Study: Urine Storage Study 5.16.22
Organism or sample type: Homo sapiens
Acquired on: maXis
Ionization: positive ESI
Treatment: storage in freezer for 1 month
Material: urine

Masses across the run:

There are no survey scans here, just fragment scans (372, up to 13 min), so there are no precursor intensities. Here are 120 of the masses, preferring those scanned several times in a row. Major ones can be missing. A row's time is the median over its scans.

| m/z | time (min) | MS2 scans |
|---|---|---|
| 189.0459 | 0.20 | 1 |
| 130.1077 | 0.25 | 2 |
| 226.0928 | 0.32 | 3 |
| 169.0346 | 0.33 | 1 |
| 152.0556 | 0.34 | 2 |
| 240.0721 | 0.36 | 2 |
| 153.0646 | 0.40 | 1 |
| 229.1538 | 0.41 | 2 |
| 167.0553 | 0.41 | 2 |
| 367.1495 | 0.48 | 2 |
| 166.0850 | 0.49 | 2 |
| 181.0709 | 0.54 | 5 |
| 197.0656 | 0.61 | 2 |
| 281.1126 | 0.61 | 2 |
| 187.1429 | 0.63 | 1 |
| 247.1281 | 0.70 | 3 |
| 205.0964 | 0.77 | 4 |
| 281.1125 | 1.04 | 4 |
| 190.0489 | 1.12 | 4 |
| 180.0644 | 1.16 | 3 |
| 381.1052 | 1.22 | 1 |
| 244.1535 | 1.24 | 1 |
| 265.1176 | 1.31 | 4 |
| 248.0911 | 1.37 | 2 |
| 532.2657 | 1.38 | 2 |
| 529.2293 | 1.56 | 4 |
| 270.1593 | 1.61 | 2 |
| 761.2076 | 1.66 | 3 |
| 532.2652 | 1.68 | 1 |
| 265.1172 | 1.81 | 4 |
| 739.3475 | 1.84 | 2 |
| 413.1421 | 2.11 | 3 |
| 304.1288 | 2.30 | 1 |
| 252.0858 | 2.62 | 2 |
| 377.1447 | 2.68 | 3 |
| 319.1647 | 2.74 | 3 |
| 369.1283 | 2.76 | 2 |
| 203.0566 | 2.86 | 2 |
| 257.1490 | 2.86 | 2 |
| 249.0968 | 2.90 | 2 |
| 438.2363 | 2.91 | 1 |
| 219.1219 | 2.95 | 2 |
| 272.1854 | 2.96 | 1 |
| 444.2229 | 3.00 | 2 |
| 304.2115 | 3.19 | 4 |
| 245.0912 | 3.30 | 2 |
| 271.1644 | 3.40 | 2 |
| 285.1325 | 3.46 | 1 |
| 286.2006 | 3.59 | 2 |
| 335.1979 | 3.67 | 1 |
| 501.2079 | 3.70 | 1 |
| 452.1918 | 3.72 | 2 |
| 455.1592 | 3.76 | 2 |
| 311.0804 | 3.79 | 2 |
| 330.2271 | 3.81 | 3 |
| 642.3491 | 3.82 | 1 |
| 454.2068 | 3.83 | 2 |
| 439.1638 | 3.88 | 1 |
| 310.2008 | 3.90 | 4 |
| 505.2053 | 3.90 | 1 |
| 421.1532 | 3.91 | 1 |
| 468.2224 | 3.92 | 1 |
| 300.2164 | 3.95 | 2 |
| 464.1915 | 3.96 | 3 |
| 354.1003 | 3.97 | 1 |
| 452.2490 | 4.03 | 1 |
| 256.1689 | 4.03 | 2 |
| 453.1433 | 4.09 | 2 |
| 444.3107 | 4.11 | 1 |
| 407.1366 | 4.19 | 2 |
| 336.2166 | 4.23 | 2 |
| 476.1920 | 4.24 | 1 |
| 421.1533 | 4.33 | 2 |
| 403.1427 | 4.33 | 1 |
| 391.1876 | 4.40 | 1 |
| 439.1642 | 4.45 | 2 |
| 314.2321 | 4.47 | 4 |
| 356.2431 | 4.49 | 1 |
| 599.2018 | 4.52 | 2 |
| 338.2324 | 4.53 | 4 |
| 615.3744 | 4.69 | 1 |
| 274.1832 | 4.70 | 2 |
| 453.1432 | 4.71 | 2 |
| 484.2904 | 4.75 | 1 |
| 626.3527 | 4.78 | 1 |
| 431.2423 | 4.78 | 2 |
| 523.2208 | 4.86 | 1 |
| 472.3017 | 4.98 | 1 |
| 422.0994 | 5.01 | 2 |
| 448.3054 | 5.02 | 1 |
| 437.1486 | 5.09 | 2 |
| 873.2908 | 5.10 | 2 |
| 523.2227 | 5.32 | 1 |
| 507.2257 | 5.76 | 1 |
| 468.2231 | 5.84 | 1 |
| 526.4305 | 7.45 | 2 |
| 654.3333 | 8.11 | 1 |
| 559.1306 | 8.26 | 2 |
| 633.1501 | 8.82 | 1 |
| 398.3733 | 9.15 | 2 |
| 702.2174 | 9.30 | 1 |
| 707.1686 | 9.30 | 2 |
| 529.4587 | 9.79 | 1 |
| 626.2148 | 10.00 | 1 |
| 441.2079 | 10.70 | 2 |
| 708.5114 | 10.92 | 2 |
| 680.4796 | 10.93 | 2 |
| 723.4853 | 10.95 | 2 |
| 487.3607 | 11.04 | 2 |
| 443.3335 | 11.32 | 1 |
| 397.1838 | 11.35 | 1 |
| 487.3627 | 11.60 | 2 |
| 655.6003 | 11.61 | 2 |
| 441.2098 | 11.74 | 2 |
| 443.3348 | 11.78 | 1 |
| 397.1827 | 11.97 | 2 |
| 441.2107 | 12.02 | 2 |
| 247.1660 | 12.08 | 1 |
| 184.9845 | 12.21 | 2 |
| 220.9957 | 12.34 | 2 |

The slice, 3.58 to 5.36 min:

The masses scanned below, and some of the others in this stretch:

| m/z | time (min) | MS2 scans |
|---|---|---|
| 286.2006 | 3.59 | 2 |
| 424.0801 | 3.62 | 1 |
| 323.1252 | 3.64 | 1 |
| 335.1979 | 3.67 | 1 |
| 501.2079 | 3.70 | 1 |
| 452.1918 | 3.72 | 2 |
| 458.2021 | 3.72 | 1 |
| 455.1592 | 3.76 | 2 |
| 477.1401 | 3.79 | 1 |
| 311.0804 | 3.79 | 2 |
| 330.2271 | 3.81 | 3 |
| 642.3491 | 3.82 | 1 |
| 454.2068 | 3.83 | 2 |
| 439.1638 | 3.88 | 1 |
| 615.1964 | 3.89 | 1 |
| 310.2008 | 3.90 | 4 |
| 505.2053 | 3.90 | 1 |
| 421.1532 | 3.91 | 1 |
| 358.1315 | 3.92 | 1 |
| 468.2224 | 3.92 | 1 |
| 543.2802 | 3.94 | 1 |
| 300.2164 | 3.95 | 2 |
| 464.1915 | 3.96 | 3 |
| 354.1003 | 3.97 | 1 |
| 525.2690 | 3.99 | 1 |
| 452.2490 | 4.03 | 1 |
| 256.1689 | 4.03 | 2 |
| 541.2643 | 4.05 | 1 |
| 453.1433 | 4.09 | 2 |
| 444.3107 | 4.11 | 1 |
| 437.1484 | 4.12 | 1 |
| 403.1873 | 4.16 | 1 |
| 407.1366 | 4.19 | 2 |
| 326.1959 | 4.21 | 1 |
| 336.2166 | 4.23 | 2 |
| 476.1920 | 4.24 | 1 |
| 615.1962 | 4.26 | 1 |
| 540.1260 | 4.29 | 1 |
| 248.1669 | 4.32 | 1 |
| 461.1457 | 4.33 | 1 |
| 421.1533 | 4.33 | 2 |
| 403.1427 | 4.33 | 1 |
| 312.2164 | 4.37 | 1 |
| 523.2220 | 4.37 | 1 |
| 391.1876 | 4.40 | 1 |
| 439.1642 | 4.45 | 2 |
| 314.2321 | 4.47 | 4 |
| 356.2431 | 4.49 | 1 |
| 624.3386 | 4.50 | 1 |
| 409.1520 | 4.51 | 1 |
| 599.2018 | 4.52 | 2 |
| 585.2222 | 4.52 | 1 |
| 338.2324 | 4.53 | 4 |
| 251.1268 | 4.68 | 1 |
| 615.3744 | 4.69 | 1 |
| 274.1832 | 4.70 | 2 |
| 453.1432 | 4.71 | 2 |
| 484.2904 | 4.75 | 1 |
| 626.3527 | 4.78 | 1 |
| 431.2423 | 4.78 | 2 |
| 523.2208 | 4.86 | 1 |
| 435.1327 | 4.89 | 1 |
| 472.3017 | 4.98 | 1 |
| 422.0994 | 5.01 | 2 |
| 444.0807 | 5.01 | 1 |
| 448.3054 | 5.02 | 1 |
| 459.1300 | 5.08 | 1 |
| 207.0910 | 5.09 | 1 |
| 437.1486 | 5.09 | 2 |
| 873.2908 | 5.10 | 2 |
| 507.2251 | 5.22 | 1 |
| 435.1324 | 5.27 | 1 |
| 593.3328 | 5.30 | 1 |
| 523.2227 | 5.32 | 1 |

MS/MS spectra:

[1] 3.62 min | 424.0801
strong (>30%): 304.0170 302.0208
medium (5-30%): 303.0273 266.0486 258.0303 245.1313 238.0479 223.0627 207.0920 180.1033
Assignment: Candidate ion formulas, none certain: C17H18N3O8S+ 0.71. The first would be C17H17N3O8S as [M+H]+. Under C17H18N3O8S+: fragment formulas: 302.0208 C13H8N3O4S+, 258.0303 C12H8N3O2S+. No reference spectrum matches.

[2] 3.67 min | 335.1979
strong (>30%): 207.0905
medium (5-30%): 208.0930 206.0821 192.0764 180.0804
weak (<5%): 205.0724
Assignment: [M+H]+ of C19H22N6; best candidate, uncertain: CN1CCN(Cc2ccc(-c3ccccc3-c3nn[nH]n3)cc2)CC1. This scan alone may not settle the call. (p = 0.57).
Ranked candidates for C19H22N6 [M+H]+: CN1CCN(Cc2ccc(-c3ccccc3-c3nn[nH]n3)cc2)CC1 (0.57); other (0.43)
Fragment ions: 207.0905 = C14H11N2+; 206.0821 = C14H10N2+•

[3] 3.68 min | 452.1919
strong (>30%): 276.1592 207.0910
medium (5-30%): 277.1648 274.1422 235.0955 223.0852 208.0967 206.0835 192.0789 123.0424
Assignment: Tentative composition C23H26N5O5+. (p = 0.64).
Ranked candidates for C23H25N5O5 [M+H]+: CC(C)C(C(=O)O)N(Cc1ccc(-c2ccccc2-c2nn[nH]n2)cc1)C(=O)CCC(=O)O (in silico) (0.10); CCCCC(=O)N(Cc1ccc(-c2ccccc2-c2nn[nH]n2)cc1)C(CC(=O)O)C(=O)O (0.08); CCCC(=O)N(Cc1ccc(-c2ccccc2-c2nn[nH]n2)cc1)C(C(=O)O)C(C)C(=O)O (in silico) (0.04); other (0.78)
Fragment ions: 276.1592 = C19H20N2+•; 274.1422 = C16H20NO3+; 223.0852 = C14H11N2O+; 207.0910 = C14H11N2+; 192.0789 = C14H10N+; 123.0424 = C7H7O2+

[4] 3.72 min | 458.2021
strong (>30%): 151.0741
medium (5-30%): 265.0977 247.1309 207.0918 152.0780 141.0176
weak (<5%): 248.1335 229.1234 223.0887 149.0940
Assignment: Ion C21H32NO10+, likely [M+NH4]+ of C21H28O10; structure open. (p = 0.89). Likely class: Organooxygen compounds. This scan alone may not settle the call.
Ranked candidates for C21H28O10 [M+NH4]+: gamma-CEHC glucuronide, Cc1c(OC2OC(C(=O)O)C(O)C(O)C2O)cc2c(c1C)OC(C)(CCC(=O)O)CC2 (0.15); other (0.85)
Fragment ions: 247.1309 = C15H19O3+; 151.0741 = C9H11O2+; 149.0940 = C10H13O+; 141.0176 = C6H5O4+

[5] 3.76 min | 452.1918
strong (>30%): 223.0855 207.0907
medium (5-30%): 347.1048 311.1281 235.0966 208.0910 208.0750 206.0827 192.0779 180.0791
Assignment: Tentative composition C23H26N5O5+. (p = 0.54).
Ranked candidates for C23H25N5O5 [M+H]+: CC(C)C(C(=O)O)N(Cc1ccc(-c2ccccc2-c2nn[nH]n2)cc1)C(=O)CCC(=O)O (in silico) (0.09); CCCC(=O)N(Cc1ccc(-c2ccccc2-c2nn[nH]n2)cc1)C(C(=O)O)C(C)C(=O)O (in silico) (0.03); other (0.88)
Fragment ions: 235.0966 = C14H11N4+; 223.0855 = C14H11N2O+; 208.0910 = C6H14N3O5+; 207.0907 = C14H11N2+; 180.0791 = C13H10N+

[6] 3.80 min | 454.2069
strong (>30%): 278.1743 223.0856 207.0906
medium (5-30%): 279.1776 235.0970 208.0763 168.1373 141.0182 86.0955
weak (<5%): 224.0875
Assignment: Ion C22H32NO9+, likely [M+H]+ of C22H31NO9; structure open.

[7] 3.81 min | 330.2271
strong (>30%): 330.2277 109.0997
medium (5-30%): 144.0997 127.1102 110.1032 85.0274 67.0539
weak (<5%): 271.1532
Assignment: Ion C17H32NO5+, likely [M+H]+ of C17H31NO5; structure open. (p = 0.88).
Fragment ions: 330.2277 = C17H32NO5+ precursor; 144.0997 = C7H14NO2+; 127.1102 = C8H15O+; 109.0997 = C8H13+; 85.0274 = C4H5O2+; 67.0539 = C5H7+

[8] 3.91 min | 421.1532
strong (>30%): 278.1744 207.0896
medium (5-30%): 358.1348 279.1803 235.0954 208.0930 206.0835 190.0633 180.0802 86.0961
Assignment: Likely Losartan Carboxaldehyde, CCCCc1nc(Cl)c(C=O)n1Cc1ccc(-c2ccccc2-c2nn[nH]n2)cc1 (C22H21ClN6O, [M+H]+). (p = 0.81). Likely class: Azoles.
Ranked candidates for C22H21ClN6O [M+H]+: Losartan Carboxaldehyde, CCCCc1nc(Cl)c(C=O)n1Cc1ccc(-c2ccccc2-c2nn[nH]n2)cc1 (0.81); other (0.19)
Fragment ions: 278.1744 = C19H22N2+•; 235.0954 = C14H11N4+ (*Cc1ccc(-c2ccccc2-c2nn[nH]n2)cc1); 207.0896 = C14H11N2+; 206.0835 = C13H15Cl+•; 190.0633 = C14H8N+; 180.0802 = C13H10N+; 86.0961 = C5H12N+

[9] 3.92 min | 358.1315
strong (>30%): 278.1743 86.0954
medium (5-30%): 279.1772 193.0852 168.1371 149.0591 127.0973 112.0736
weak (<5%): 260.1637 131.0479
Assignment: Losses from the precursor: SO3 to 278.1743. Small ions: 168.1371 C10H18NO+, 86.0954 C5H12N+. No confident formula. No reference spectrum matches.

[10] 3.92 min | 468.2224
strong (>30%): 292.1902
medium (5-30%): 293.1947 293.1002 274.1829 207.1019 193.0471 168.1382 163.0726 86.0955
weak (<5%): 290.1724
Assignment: Ion C23H34NO9+, likely [M+H]+ of C23H33NO9; structure open.

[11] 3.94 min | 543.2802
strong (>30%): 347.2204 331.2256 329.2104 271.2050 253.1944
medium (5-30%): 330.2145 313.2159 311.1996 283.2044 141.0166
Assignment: Tentative composition C27H43O11+. The call may need more than this one scan.

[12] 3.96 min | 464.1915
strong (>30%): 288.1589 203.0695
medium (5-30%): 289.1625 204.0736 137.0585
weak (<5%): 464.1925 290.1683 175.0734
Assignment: The ion is C23H30NO9+.

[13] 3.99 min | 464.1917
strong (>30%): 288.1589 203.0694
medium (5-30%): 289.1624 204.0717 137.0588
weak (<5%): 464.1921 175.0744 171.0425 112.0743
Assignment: The ion is C23H30NO9+.

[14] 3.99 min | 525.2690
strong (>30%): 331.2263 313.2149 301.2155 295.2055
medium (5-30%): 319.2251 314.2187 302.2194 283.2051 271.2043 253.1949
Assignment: Tentative composition C27H41O10+. This scan alone may not settle the call.

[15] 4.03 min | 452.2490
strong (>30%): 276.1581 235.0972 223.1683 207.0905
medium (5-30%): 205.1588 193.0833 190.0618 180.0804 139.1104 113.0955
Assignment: The ion is C20H38NO10+. This scan alone may not settle the call.

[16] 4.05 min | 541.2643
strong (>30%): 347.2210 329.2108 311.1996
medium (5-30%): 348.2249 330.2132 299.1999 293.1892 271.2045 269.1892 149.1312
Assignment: The ion is C27H41O11+. This scan alone may not settle the call.

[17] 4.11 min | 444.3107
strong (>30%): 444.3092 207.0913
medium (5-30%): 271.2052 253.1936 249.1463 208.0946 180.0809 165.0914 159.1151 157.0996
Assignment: Small ions: 159.1151 C12H15+, 157.0996 C12H13+. No confident formula. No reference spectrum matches.

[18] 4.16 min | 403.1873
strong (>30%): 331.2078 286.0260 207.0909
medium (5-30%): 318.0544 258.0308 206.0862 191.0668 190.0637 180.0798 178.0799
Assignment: Tentative composition C22H23N6O2+. This scan alone may not settle the call. (p = 0.70).
Ranked candidates for C22H22N6O2 [M+H]+: CCCc1nc(C)c(C(=O)O)n1Cc1ccc(-c2ccccc2-c2nn[nH]n2)cc1 (0.10); other (0.90)
Fragment ions: 207.0909 = C14H11N2+; 191.0668 = C7H7N6O+; 190.0637 = C14H8N+; 180.0798 = C13H10N+

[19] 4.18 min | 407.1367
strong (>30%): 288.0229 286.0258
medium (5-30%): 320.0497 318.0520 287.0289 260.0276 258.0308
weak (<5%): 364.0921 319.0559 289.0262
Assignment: [M+H]+ of C20H23ClN2O5: Amlodipine metabolite M9, CCOC(=O)c1c(COCCN)nc(C)c(C(=O)OC)c1-c1ccccc1Cl. Some main peaks are unassigned, so the spectrum may be mixed.

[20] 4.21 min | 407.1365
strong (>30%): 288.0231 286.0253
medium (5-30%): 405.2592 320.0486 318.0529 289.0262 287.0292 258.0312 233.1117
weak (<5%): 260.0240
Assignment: Likely Amlodipine metabolite M9, CCOC(=O)c1c(COCCN)nc(C)c(C(=O)OC)c1-c1ccccc1Cl (C20H23ClN2O5, [M+H]+). Some main peaks are unassigned, so the spectrum may be mixed.

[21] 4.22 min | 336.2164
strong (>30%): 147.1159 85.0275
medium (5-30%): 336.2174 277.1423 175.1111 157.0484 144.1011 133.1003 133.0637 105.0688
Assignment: Tentatively the lipid CAR 12:4 (C19H29NO4, [M+H]+). (p = 0.63).
Fragment ions: 336.2174 = C19H30NO4+ precursor; 277.1423 = C16H21O4+ loss of C3H9N; 175.1111 = C12H15O+; 157.0484 = C7H9O4+; 147.1159 = C11H15+; 144.1011 = C7H14NO2+; 133.1003 = C10H13+; 133.0637 = C9H9O+; 105.0688 = C8H9+; 85.0275 = C4H5O2+

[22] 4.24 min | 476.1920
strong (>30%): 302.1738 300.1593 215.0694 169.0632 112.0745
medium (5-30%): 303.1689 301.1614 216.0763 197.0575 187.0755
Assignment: Tentative composition C24H30NO9+. (p = 0.59).
Fragment ions: 302.1738 = C18H24NO3+; 216.0763 = C13H12O3+•; 215.0694 = C13H11O3+; 197.0575 = C13H9O2+; 169.0632 = C12H9O+; 112.0745 = C6H10NO+

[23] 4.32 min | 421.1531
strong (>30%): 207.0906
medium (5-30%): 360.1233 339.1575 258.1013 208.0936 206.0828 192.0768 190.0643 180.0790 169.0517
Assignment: [M+H]+, C22H21ClN6O, CCCCc1nc(Cl)c(C=O)n1Cc1ccc(-c2ccccc2-c2nn[nH]n2)cc1, Losartan Carboxaldehyde [level 2]. Class: Organoheterocyclic compounds > Azoles.
Fragment ions: 339.1575 = C22H19N4+ loss of H3ClN2O; 207.0906 = C14H11N2+; 206.0828 = C14H10N2+•; 190.0643 = C14H8N+; 180.0790 = C13H10N+; 169.0517 = C8H10ClN2+

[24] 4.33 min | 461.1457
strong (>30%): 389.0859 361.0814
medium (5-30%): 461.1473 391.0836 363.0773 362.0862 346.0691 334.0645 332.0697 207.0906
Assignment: Tentative composition C22H23ClN6NaO2+. (p = 0.62).
Fragment ions: 461.1473 = C22H23ClN6NaO2+ precursor; 389.0859 = C18H15ClN6NaO+ loss of C4H8O; 346.0691 = C18H14ClN3NaO+; 332.0697 = C20H13ClN2O+•; 207.0906 = C14H11N2+

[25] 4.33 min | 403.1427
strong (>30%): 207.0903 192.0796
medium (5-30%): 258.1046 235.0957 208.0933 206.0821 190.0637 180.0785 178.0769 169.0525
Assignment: Appears at about the same time as scan 23, and together they fit one molecule, C22H21ClN6O, as [M+H]+ there and [M+H-H2O]+ here. That would make the ion C22H20ClN6+.
Ranked candidates: CCC=Cc1nc(Cl)c(CO)n1Cc1ccc(-c2ccccc2-c2nn[nH]n2)cc1 as [M+H-H2O]+ (0.16); C#CCCc1nc(Cl)c(C)n1Cc1ccc(-c2ccccc2-c2nn[nH]n2)cc1 as [M+H]+ (in silico) (0.07); other (0.77)
Fragment ions: 235.0957 = C14H11N4+; 207.0903 = C14H11N2+; 206.0821 = C14H10N2+•; 192.0796 = C14H10N+; 190.0637 = C14H8N+; 180.0785 = C13H10N+; 178.0769 = C14H10+•

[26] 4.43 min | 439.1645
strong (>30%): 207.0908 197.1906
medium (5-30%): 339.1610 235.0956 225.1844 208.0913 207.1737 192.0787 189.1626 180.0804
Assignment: [M+H]+ of C22H23ClN6O2; a weak lead is CC(O)CCc1nc(Cl)c(CO)n1Cc1ccc(-c2ccccc2-c2nn[nH]n2)cc1 or something close to it. This scan alone may not settle the call. (p = 0.51).
Ranked candidates for C22H23ClN6O2 [M+H]+: CC(O)CCc1nc(Cl)c(CO)n1Cc1ccc(-c2ccccc2-c2nn[nH]n2)cc1 (0.33); CCCC(O)c1nc(Cl)c(CO)n1Cc1ccc(-c2ccccc2-c2nn[nH]n2)cc1 (0.05); other (0.62)
Fragment ions: 235.0956 = C14H11N4+; 207.0908 = C14H11N2+; 192.0787 = C14H10N+; 189.1626 = C14H21+

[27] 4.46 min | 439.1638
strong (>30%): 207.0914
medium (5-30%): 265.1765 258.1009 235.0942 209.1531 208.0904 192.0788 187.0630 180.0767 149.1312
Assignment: Ion C22H24ClN6O2+, likely [M+H]+ of C22H23ClN6O2; structure open. (p = 0.84).
Ranked candidates for C22H23ClN6O2 [M+H]+: CCCCc1nc(Cl)c(C(O)O)n1Cc1ccc(-c2ccccc2-c2nn[nH]n2)cc1 (0.44); CC(O)CCc1nc(Cl)c(CO)n1Cc1ccc(-c2ccccc2-c2nn[nH]n2)cc1 (0.18); CCCC(O)c1nc(Cl)c(CO)n1Cc1ccc(-c2ccccc2-c2nn[nH]n2)cc1 (0.08); other (0.30)
Fragment ions: 258.1009 = C17H12N3+; 235.0942 = C8H16ClN4O2+; 207.0914 = C13H16Cl+; 192.0788 = C14H10N+; 180.0767 = C7H15ClNO2+; 149.1312 = C11H17+

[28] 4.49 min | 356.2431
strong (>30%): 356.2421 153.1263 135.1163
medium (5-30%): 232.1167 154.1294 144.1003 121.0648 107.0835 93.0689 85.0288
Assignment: Ion C19H34NO5+, likely [M+H]+ of C19H33NO5; structure open. (p = 0.86). Likely class: Fatty Acyls.
Fragment ions: 356.2421 = C19H34NO5+ precursor; 232.1167 = C10H18NO5+; 153.1263 = C10H17O+; 144.1003 = C7H14NO2+; 135.1163 = C10H15+; 93.0689 = C7H9+

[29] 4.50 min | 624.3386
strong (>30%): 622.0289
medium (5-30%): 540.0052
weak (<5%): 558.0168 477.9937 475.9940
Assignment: Tentative composition C32H50NO11+. This scan alone may not settle the call. Some main peaks are unassigned, so the spectrum may be mixed.

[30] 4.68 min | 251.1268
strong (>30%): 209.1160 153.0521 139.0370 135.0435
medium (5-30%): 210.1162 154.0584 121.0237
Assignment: Tentative composition C14H19O4+. This ion alone may not settle the call. (p = 0.83).
Fragment ions: 209.1160 = C12H17O3+ loss of C2H2O; 139.0370 = C7H7O3+; 135.0435 = C8H7O2+

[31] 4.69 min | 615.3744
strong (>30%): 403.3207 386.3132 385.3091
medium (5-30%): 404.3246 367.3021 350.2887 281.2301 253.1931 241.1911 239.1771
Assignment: Ion C32H55O11+, likely [M+H]+ of C32H54O11; structure open.

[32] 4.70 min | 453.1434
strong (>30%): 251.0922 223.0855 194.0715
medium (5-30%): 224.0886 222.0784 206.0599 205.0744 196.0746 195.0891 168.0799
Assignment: Ion C22H22ClN6O3+, likely [M+H]+ of C22H21ClN6O3; structure open. (p = 0.94). Likely class: Benzene and substituted derivatives.
Ranked candidates for C22H21ClN6O3 [M+H]+: CCCCc1nc(Cl)c(C(=O)O)n1Cc1ccc(-c2ccccc2-c2nn[nH]n2)c(O)c1 (in silico) (0.09); CCCCc1nc(Cl)c(C(=O)O)n1Cc1ccc(-c2ccc(O)cc2-c2nn[nH]n2)cc1 (0.08); CCCCc1nc(Cl)c(C(=O)O)n1Cc1ccc(-c2cc(O)ccc2-c2nn[nH]n2)cc1 (in silico) (0.04); other (0.79)
Fragment ions: 251.0922 = C13H16ClN2O+; 223.0855 = C14H11N2O+; 222.0784 = C11H13ClN3+; 205.0744 = C14H9N2+; 196.0746 = C13H10NO+; 195.0891 = C13H11N2+; 194.0715 = C11H13ClN+; 168.0799 = C12H10N+

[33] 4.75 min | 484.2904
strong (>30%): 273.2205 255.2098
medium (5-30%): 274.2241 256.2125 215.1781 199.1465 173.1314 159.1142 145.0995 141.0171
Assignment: [M+NH4]+ of C25H38O8; probably Androsterone glucuronide, CC12CCC3C(CCC4CC(OC5OC(C(=O)O)C(O)C(O)C5O)CCC43C)C1CCC2=O or a near isomer. (p = 0.75). Likely class: Steroids and steroid derivatives.
Fragment ions: 255.2098 = C19H27+; 215.1781 = C16H23+; 199.1465 = C15H19+; 173.1314 = C13H17+; 145.0995 = C11H13+; 141.0171 = C6H5O4+

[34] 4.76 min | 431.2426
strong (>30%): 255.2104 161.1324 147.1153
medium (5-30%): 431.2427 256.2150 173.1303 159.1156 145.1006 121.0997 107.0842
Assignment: Appears at about the same time as scan 33, and the two masses fit one molecule, C25H38O8, as [M+NH4]+ there and [M+H-2H2O]+ here. So this ion is probably C25H35O6+.

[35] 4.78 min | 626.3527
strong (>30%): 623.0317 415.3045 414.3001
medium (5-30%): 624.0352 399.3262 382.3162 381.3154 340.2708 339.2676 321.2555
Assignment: Tentative composition C32H52NO11+. This scan alone may not settle the call.

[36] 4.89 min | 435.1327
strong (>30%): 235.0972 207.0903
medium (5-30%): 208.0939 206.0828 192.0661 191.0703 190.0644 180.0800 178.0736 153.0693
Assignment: Ion C22H20ClN6O2+, likely [M+H]+ of C22H19ClN6O2; structure open. (p = 0.81).
Fragment ions: 207.0903 = C14H11N2+; 206.0828 = C14H10N2+•; 190.0644 = C14H8N+; 180.0800 = C13H10N+; 153.0693 = C12H9+

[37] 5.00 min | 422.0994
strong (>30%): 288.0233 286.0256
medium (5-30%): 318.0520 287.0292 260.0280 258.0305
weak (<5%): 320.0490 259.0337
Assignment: Likely O-Des[2-aminoethyl]-O-carboxymethyl dehydroamlodipine, CCOC(=O)c1c(COCC(=O)O)nc(C)c(C(=O)OC)c1-c1ccccc1Cl (C20H20ClNO7, [M+H]+).

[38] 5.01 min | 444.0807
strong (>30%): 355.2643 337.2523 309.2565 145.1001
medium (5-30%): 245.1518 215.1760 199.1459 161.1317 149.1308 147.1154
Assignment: Elutes with scan 37, and the two masses fit one molecule, C20H20ClNO7, as [M+H]+ there and [M+Na]+ here. The ion is then C20H20ClNNaO7+.

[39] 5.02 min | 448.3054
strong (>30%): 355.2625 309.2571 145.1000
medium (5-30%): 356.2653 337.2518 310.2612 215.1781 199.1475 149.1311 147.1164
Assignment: Tentative composition C26H42NO5+. The call may need more than this one scan.

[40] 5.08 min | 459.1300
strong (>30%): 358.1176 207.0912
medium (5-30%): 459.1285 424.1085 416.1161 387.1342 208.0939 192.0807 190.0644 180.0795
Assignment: Likely Losartan carboxylic acid, CCCCc1nc(Cl)c(C(=O)O)n1Cc1ccc(-c2ccccc2-c2nn[nH]n2)cc1 (C22H21ClN6O2, [M+Na]+). (p = 0.84). Likely class: Benzene and substituted derivatives.
Ranked candidates for C22H21ClN6O2 [M+Na]+: Losartan carboxylic acid, CCCCc1nc(Cl)c(C(=O)O)n1Cc1ccc(-c2ccccc2-c2nn[nH]n2)cc1 (0.84); CCCCc1nc(Cl)c(C(=O)O)n1C(c1ccccc1)c1ccccc1-c1nn[nH]n1 (0.05); other (0.11)
Fragment ions: 459.1285 = C22H21ClN6NaO2+ precursor; 207.0912 = C13H16Cl+; 190.0644 = C14H8N+; 180.0795 = C13H10N+

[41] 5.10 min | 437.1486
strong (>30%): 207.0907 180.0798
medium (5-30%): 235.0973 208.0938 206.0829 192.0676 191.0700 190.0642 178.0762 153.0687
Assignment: Comes out with scan 40, and together they fit one molecule, C22H21ClN6O2, as [M+Na]+ there and [M+H]+ here. C22H21ClN6O2, seen as [M+H]+. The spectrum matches Losartan carboxylic acid, CCCCc1nc(Cl)c(C(=O)O)n1Cc1ccc(-c2ccccc2-c2nn[nH]n2)cc1 (MSI level 2). Belongs to Benzenoids / Benzene and substituted derivatives.
Fragment ions: 235.0973 = C13H16ClN2+; 207.0907 = C14H11N2+; 206.0829 = C14H10N2+•; 190.0642 = C14H8N+; 180.0798 = C13H10N+; 178.0762 = C14H10+•; 153.0687 = C12H9+

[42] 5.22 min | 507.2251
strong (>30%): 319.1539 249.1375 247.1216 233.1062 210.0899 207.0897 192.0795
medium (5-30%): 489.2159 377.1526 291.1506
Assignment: Ion C27H32ClN6O2+, likely [M+H]+ of C27H31ClN6O2; structure open. (p = 0.77).
Fragment ions: 377.1526 = C24H24ClNO+•; 247.1216 = C17H15N2+; 210.0899 = C14H12NO+; 207.0897 = C14H11N2+; 192.0795 = C14H10N+

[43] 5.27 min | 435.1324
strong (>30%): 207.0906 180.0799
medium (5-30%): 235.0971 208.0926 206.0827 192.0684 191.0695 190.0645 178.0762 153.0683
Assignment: Ion C22H20ClN6O2+, likely [M+H]+ of C22H19ClN6O2; structure open. (p = 0.81).
Fragment ions: 207.0906 = C14H11N2+; 206.0827 = C14H10N2+•; 190.0645 = C14H8N+; 180.0799 = C13H10N+; 178.0762 = C14H10+•; 153.0683 = C12H9+

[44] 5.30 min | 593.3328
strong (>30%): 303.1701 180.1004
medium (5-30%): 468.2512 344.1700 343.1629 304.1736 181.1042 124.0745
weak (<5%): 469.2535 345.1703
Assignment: [M+H]+ of C33H44N4O6; best candidate, uncertain: Urobilinogen, CCC1=C(C)C(Cc2[nH]c(Cc3[nH]c(CC4NC(=O)C(C)=C4CC)c(C)c3CCC(=O)O)c(CCC(=O)O)c2C)NC1=O. (p = 0.65). Likely class: Tetrapyrroles and derivatives.
Ranked candidates for C33H44N4O6 [M+H]+: Urobilinogen, CCC1=C(C)C(Cc2[nH]c(Cc3[nH]c(CC4NC(=O)C(C)=C4CC)c(C)c3CCC(=O)O)c(CCC(=O)O)c2C)NC1=O (0.65); CCC1=C(C)C(Cc2[nH]c(Cc3[nH]c(CC4NC(=O)C(CC)=C4C)c(C)c3CCC(=O)O)c(CCC(=O)O)c2C)NC1=O (0.06); other (0.29)
Fragment ions: 468.2512 = C31H34NO3+; 344.1700 = C19H24N2O4+•; 343.1629 = C19H23N2O4+; 303.1701 = C20H21N3+•; 180.1004 = C10H14NO2+; 124.0745 = C7H10NO+

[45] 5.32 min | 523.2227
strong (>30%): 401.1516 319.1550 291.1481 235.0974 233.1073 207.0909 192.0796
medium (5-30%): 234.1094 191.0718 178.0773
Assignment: Candidate ion formulas, none certain: C27H36N2NaO5S+ 0.20. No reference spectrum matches.

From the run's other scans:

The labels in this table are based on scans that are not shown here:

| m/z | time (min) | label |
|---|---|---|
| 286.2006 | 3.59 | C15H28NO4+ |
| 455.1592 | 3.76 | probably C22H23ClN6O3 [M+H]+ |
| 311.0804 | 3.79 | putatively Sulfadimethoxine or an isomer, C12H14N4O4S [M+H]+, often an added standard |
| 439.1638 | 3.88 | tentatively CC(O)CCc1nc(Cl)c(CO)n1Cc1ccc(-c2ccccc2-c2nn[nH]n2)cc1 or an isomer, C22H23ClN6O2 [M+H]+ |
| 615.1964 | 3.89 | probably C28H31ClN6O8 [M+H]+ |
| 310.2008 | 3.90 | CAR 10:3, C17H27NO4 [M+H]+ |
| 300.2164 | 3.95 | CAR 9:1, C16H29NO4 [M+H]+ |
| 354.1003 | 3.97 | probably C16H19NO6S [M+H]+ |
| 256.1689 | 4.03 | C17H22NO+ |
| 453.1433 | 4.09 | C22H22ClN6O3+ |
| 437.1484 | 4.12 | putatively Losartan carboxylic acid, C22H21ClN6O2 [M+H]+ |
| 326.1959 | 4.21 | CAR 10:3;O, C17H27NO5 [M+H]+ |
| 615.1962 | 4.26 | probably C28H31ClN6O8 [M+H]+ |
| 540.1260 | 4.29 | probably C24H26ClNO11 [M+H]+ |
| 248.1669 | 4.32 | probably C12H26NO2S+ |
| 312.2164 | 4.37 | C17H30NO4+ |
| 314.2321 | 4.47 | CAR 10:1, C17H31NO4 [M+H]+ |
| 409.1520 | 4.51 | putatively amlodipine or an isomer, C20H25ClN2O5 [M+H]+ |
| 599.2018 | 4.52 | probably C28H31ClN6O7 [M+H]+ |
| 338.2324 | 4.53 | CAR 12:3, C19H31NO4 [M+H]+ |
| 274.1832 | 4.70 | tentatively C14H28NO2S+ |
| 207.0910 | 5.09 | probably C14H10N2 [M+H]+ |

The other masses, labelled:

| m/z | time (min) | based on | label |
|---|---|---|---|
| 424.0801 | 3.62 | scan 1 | no label |
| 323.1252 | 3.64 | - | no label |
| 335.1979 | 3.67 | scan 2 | tentatively CN1CCN(Cc2ccc(-c3ccccc3-c3nn[nH]n3)cc2)CC1, C19H22N6 [M+H]+ |
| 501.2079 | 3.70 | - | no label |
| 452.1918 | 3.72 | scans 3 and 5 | tentatively C23H26N5O5+ |
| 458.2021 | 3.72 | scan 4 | probably C21H28O10 [M+NH4]+ |
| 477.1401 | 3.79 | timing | probably [M+Na]+ of the molecule that gives 455.1592 (C22H23ClN6O3) |
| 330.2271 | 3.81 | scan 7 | probably C17H31NO5 [M+H]+ |
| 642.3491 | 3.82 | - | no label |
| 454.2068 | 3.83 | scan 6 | probably C22H31NO9 [M+H]+ |
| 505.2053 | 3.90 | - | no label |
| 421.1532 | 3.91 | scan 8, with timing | likely Losartan Carboxaldehyde, C22H21ClN6O [M+H]+, though it may just be [M+H-H2O]+ of the molecule that gives 439.1638 (C22H23ClN6O2) |
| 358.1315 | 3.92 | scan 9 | no label |
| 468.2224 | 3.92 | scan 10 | probably C23H33NO9 [M+H]+ |
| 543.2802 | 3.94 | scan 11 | tentatively C27H43O11+ |
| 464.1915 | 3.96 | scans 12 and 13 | probably C23H30NO9+ |
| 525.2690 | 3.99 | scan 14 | tentatively C27H41O10+ |
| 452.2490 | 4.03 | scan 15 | probably C20H38NO10+ |
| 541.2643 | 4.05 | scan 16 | probably C27H41O11+ |
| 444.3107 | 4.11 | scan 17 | no label |
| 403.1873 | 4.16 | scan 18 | tentatively C22H23N6O2+ |
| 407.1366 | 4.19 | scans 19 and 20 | likely Amlodipine metabolite M9, C20H23ClN2O5 [M+H]+ (the spectrum may be mixed) |
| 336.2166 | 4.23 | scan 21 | tentatively CAR 12:4, C19H29NO4 [M+H]+ |
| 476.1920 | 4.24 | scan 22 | tentatively C24H30NO9+ |
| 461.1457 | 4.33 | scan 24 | tentatively C22H23ClN6NaO2+ |
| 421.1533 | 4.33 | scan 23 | putatively Losartan Carboxaldehyde, C22H21ClN6O [M+H]+ |
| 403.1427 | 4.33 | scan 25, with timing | probably [M+H-H2O]+ of the molecule that gives 421.1533 (putatively Losartan Carboxaldehyde) |
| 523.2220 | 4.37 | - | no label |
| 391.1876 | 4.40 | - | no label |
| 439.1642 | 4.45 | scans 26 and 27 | tentatively CC(O)CCc1nc(Cl)c(CO)n1Cc1ccc(-c2ccccc2-c2nn[nH]n2)cc1 or an isomer, C22H23ClN6O2 [M+H]+ |
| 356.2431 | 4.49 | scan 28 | probably C19H33NO5 [M+H]+ |
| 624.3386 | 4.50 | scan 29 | tentatively C32H50NO11+ (the spectrum may be mixed) |
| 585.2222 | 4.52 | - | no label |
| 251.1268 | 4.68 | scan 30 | tentatively C14H19O4+ |
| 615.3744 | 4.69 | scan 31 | probably C32H54O11 [M+H]+ |
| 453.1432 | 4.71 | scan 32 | probably C22H21ClN6O3 [M+H]+ |
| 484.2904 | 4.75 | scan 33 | likely Androsterone glucuronide or an isomer, C25H38O8 [M+NH4]+ |
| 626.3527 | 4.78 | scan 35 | tentatively C32H52NO11+ |
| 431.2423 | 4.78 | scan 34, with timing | probably [M+H-2H2O]+ of the molecule that gives 484.2904 (likely Androsterone glucuronide or an isomer) |
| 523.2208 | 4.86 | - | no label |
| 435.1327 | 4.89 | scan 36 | probably C22H19ClN6O2 [M+H]+ |
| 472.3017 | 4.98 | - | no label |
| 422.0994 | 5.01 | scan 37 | likely O-Des[2-aminoethyl]-O-carboxymethyl dehydroamlodipine, C20H20ClNO7 [M+H]+ |
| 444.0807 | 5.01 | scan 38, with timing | probably [M+Na]+ of the molecule that gives 422.0994 (C20H20ClNO7) |
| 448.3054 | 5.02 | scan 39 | tentatively C26H42NO5+ |
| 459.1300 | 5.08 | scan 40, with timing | probably [M+Na]+ of the molecule that gives 437.1486 (putatively Losartan carboxylic acid) |
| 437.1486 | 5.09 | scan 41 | putatively Losartan carboxylic acid, C22H21ClN6O2 [M+H]+ |
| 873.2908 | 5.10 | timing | probably [2M+H]+ of the molecule that gives 437.1486 (putatively Losartan carboxylic acid) |
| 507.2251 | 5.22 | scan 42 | probably C27H31ClN6O2 [M+H]+ |
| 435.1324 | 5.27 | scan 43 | probably C22H19ClN6O2 [M+H]+ |
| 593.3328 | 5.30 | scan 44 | tentatively Urobilinogen, C33H44N4O6 [M+H]+ |
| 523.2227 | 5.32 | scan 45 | no label |

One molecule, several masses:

- At 3.76 min, 2 masses probably come from one molecule, C22H23ClN6O3: 455.1592 [M+H]+ and 477.1401 [M+Na]+.
- At 4.33 min, 2 masses probably come from one molecule, putatively Losartan Carboxaldehyde (C22H21ClN6O): 421.1533 [M+H]+ and 403.1427 [M+H-H2O]+.
- At 4.75 min, 2 masses probably come from one molecule, likely Androsterone glucuronide or an isomer (C25H38O8): 484.2904 [M+NH4]+ and 431.2423 [M+H-2H2O]+.
- At 5.01 min, 2 masses probably come from one molecule, likely O-Des[2-aminoethyl]-O-carboxymethyl dehydroamlodipine (C20H20ClNO7): 422.0994 [M+H]+ and 444.0807 [M+Na]+.
- At 5.09 min, 3 masses probably come from one molecule, putatively Losartan carboxylic acid (C22H21ClN6O2): 437.1486 [M+H]+, 459.1300 [M+Na]+ and 873.2908 [2M+H]+.